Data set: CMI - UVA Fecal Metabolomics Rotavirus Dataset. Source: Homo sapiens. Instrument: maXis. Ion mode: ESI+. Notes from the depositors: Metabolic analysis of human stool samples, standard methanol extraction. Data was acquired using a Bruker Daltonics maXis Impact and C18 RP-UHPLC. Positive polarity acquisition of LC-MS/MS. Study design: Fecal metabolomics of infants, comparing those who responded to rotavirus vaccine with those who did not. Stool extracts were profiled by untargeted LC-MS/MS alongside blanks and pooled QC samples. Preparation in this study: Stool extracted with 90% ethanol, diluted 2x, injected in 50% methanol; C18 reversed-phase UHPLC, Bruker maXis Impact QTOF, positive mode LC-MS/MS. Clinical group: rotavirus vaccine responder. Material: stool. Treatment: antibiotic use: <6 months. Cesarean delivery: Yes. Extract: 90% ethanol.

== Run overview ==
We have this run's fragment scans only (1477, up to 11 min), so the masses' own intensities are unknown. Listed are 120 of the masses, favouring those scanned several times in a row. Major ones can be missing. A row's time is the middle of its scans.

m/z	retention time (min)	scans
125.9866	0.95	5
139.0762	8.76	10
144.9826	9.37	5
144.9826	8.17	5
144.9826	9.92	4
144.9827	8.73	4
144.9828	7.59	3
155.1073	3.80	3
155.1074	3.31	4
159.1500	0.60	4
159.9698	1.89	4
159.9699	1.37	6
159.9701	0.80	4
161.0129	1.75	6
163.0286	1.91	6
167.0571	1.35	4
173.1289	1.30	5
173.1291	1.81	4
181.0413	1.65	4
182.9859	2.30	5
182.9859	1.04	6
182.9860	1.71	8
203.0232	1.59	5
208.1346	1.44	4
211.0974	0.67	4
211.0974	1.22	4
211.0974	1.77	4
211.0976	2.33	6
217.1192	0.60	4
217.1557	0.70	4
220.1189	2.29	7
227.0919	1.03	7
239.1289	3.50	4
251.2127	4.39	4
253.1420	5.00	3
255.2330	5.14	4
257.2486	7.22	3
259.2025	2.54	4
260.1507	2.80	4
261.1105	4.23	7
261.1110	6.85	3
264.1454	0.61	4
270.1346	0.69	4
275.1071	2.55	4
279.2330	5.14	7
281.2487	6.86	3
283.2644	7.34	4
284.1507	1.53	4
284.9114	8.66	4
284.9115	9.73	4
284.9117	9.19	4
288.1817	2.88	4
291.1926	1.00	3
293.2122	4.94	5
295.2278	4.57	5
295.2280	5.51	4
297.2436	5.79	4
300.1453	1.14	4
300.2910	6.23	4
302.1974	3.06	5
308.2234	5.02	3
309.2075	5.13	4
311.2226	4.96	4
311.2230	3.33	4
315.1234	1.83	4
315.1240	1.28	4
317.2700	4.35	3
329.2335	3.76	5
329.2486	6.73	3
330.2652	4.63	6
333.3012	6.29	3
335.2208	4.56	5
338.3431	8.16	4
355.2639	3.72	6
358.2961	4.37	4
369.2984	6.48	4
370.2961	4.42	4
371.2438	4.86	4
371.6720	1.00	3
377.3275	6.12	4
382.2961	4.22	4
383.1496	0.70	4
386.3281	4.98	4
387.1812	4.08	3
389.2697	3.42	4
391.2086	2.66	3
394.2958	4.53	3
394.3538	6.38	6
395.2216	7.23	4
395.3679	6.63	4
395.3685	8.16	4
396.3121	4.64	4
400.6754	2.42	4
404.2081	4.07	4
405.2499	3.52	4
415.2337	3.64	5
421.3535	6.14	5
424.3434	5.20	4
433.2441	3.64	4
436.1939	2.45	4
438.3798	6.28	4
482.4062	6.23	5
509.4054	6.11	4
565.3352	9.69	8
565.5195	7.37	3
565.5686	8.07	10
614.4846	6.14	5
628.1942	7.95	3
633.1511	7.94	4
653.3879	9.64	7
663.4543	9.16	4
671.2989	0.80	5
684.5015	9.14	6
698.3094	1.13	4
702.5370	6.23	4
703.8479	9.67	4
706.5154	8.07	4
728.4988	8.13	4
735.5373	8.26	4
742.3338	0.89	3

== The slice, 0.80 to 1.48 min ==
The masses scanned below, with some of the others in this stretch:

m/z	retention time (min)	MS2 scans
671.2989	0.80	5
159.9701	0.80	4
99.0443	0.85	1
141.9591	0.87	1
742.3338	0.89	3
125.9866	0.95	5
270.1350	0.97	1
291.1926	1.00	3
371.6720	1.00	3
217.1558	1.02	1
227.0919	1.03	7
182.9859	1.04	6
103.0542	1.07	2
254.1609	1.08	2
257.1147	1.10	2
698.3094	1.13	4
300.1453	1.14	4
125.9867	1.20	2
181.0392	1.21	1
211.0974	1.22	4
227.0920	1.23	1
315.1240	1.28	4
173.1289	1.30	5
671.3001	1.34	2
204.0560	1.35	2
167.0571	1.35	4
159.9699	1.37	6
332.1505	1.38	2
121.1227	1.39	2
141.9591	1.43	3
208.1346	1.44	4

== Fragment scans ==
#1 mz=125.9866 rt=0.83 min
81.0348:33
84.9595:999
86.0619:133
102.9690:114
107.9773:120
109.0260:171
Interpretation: Reads as inorganic or metal-containing ion. (p = 0.80)

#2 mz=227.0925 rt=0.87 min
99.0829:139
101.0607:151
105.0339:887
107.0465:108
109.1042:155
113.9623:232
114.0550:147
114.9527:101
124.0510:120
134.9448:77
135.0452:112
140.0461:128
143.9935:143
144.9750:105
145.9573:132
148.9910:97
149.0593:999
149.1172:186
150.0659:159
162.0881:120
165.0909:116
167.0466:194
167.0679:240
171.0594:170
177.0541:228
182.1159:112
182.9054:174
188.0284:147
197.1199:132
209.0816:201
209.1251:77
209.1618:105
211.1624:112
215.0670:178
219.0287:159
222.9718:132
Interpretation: Composition C11H15O5+; not identified further.

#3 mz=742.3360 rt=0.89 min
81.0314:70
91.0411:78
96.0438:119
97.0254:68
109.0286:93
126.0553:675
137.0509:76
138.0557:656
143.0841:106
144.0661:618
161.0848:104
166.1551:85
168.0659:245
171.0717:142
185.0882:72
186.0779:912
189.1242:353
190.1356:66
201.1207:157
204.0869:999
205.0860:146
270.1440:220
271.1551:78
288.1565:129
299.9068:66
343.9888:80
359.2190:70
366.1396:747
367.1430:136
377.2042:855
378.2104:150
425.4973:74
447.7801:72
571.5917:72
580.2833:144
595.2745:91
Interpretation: Precursor loses C6H10O5 to 580.2833. Small ions: 168.0659 C8H10NO3+, 144.0661 C6H10NO3+, 138.0557 C7H8NO2+, 126.0553 C6H8NO2+, 109.0286 C6H5O2+.

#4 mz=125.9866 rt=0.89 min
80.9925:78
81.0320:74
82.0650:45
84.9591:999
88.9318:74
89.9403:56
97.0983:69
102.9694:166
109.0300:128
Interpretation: Reads as inorganic or metal-containing ion. (p = 0.80)

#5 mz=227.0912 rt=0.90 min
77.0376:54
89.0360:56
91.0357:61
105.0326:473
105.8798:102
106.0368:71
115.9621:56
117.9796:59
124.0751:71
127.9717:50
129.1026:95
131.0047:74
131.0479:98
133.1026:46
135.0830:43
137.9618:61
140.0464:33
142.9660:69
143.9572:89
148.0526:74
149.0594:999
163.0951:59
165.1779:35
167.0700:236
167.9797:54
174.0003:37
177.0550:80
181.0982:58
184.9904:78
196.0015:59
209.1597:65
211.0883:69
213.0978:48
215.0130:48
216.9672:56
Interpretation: Composition C11H15O5+; not identified further. This scan alone may not settle the call. (p = 0.95).
Fragment ions:
  149.0594: C9H9O2+ (C2H6O3 lost)
  167.0700: C9H11O3+ (C2H4O2 lost)
  177.0550: C10H9O3+
Possible structures for C11H14O5 [M+H]+ (probability):
  Genipin, COC(=O)C1=COC(O)C2C(CO)=CCC12: 23%
  COc1cc(C(O)C(=O)O)c(C)c(C)c1O: 5%
  something else: 72%

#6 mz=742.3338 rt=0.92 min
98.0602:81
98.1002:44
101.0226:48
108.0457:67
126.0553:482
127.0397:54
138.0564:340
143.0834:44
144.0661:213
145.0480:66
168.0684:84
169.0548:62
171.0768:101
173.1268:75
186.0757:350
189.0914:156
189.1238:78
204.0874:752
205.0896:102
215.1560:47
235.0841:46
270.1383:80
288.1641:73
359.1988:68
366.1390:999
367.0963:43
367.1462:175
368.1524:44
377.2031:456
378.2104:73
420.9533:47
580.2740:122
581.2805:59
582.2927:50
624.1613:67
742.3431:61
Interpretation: Small ions: 171.0768 C7H11N2O3+, 144.0661 C6H10NO3+, 127.0397 C6H7O3+, 126.0553 C6H8NO2+, 98.0602 C5H8NO+.

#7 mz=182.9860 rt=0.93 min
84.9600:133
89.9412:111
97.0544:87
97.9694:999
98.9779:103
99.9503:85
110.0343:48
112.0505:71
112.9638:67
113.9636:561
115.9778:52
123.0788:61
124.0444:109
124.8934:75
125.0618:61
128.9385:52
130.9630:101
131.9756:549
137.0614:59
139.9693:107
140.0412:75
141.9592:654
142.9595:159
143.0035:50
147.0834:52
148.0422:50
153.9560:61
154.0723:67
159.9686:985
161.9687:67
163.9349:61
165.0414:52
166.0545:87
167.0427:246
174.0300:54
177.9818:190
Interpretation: Reads as inorganic or metal-containing ion. (p = 0.80)

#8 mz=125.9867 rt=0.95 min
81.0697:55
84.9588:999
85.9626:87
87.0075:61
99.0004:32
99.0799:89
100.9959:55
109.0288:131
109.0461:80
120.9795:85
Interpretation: Reads as inorganic or metal-containing ion. (p = 0.80)

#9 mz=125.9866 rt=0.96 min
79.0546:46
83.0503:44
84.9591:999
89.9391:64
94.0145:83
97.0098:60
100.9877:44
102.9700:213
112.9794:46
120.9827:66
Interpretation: Probably not a sample metabolite as such: calcium adduct ion, CaC3H4NO2+. (p = 0.65)

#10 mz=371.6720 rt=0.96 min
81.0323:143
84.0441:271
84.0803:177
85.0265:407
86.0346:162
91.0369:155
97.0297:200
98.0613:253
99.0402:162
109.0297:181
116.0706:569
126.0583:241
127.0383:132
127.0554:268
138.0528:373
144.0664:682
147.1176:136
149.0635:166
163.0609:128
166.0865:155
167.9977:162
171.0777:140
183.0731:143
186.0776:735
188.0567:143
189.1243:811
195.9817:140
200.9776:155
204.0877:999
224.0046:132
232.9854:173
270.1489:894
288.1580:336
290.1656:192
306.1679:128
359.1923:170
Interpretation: Small ions: 163.0609 C6H11O5+, 147.1176 C11H15+, 144.0664 C6H10NO3+, 116.0706 C5H10NO2+, 84.0441 C4H6NO+.

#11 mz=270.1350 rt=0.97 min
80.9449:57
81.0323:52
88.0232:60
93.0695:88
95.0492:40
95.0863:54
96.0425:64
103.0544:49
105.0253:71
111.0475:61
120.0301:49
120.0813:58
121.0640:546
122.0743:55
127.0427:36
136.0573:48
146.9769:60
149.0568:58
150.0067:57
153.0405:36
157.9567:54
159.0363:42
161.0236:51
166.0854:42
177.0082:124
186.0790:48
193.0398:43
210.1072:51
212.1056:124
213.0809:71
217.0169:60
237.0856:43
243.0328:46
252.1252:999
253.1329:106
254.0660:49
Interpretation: Best ion formula, uncertain: C13H20NO5+. This scan alone may not settle the call.

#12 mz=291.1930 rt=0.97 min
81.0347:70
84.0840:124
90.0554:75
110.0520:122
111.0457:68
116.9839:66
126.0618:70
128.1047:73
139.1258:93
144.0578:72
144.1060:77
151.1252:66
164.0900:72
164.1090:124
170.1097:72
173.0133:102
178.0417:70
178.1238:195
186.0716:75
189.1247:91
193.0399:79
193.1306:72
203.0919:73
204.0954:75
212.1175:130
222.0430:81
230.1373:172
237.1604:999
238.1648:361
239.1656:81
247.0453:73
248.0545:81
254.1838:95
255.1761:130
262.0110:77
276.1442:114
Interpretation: Ion C13H27N2O5+, likely [M+H]+ of C13H26N2O5; structure open. This scan alone may not settle the call. (p = 0.75).
Fragment ions:
  90.0554: C3H8NO2+
  178.1238: C11H16NO+
  189.1247: C8H17N2O3+
  203.0919: C9H15O5+ (C4H12N2 lost)
  237.1604: C13H21N2O2+ (3 H2O lost)

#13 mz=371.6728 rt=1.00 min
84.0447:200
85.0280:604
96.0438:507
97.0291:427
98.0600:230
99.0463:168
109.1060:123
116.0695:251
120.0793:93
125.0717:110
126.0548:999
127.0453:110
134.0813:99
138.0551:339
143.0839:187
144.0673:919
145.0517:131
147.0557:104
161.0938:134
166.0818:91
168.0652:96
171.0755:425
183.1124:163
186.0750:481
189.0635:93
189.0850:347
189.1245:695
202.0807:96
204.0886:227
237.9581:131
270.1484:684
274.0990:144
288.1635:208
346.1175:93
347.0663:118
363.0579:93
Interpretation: Small ions: 138.0551 C7H8NO2+, 134.0813 C5H12NO3+, 126.0548 C6H8NO2+, 125.0717 C6H9N2O+, 98.0600 C5H8NO+, 97.0291 C5H5O2+, 84.0447 C4H6NO+.

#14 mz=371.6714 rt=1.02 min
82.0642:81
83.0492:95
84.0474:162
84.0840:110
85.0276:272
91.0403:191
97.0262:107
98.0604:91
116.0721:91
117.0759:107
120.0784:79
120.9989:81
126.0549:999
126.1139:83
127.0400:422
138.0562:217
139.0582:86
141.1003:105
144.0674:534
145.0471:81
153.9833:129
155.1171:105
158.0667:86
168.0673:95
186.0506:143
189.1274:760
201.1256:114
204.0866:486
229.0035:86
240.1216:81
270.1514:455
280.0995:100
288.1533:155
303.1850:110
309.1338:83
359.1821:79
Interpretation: Small ions: 126.0549 C6H8NO2+, 98.0604 C5H8NO+, 83.0492 C5H7O+.

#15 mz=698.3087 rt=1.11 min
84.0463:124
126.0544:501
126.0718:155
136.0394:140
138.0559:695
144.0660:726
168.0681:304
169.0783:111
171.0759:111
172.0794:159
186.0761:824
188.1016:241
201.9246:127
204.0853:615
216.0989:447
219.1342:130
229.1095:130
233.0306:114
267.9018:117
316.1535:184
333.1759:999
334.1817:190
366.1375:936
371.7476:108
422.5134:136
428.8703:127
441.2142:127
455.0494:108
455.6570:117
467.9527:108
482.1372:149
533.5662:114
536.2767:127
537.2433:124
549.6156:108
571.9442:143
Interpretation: Small ions: 144.0660 C6H10NO3+.

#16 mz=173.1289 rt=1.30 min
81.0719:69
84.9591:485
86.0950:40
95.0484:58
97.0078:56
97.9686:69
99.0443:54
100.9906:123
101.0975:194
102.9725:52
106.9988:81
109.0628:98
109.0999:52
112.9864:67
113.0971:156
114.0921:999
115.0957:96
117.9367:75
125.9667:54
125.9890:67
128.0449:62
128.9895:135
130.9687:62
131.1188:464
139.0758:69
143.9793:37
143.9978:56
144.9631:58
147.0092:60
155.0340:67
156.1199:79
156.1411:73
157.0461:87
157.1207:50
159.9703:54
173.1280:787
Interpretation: Ion C8H17N2O2+, likely [M+H]+ of C8H16N2O2; structure open. (p = 0.90).
Fragment ions:
  95.0484: C6H7O+
  99.0443: C5H7O2+ (C3H10N2 lost)
  113.0971: C7H13O+ (CH4N2O lost)
  114.0921: C6H12NO+ (C2H5NO lost)
  131.1188: C6H15N2O+ (C2H2O lost)
  173.1280: C8H17N2O2+ (precursor)

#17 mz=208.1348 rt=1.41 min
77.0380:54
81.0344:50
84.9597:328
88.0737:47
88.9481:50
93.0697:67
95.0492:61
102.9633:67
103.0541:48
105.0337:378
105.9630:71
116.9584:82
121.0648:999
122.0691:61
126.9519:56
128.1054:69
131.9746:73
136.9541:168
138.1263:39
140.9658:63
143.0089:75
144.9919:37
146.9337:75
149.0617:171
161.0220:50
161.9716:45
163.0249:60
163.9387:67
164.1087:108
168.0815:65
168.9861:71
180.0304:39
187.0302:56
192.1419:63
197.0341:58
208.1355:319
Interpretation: Best ion formula, uncertain: C12H18NO2+. This scan alone may not settle the call. (p = 0.88).
Fragment ions:
  77.0380: C6H5+
  81.0344: C5H5O+
  93.0697: C7H9+
  95.0492: C6H7O+
  103.0541: C8H7+
  105.0337: C7H5O+
  121.0648: C8H9O+ (C4H9NO lost)
  208.1355: C12H18NO2+ (precursor)

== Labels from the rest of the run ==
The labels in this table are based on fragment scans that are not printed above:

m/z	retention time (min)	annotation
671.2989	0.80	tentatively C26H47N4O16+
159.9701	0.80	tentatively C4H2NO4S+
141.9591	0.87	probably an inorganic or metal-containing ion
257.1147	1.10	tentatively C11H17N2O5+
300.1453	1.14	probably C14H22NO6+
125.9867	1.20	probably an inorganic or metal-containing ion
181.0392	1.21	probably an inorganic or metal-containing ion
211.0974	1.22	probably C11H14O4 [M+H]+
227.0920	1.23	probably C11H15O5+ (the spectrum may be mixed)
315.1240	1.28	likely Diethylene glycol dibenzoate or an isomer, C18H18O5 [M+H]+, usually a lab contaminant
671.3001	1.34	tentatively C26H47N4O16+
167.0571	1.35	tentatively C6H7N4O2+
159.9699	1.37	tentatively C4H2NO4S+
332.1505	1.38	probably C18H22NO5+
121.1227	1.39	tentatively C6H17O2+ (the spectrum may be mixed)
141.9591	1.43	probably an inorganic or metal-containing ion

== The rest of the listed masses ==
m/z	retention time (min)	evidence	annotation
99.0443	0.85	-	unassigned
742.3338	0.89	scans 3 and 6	unassigned
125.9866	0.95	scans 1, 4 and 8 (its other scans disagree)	probably an inorganic or metal-containing ion
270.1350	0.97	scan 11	tentatively C13H20NO5+
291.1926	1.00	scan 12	probably C13H26N2O5 [M+H]+
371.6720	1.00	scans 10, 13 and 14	unassigned
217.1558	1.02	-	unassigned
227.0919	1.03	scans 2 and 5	probably C11H15O5+
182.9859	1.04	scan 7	probably an inorganic or metal-containing ion
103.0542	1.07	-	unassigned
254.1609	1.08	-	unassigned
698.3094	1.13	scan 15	unassigned
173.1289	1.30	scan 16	probably C8H16N2O2 [M+H]+
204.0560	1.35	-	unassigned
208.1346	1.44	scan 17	tentatively C12H18NO2+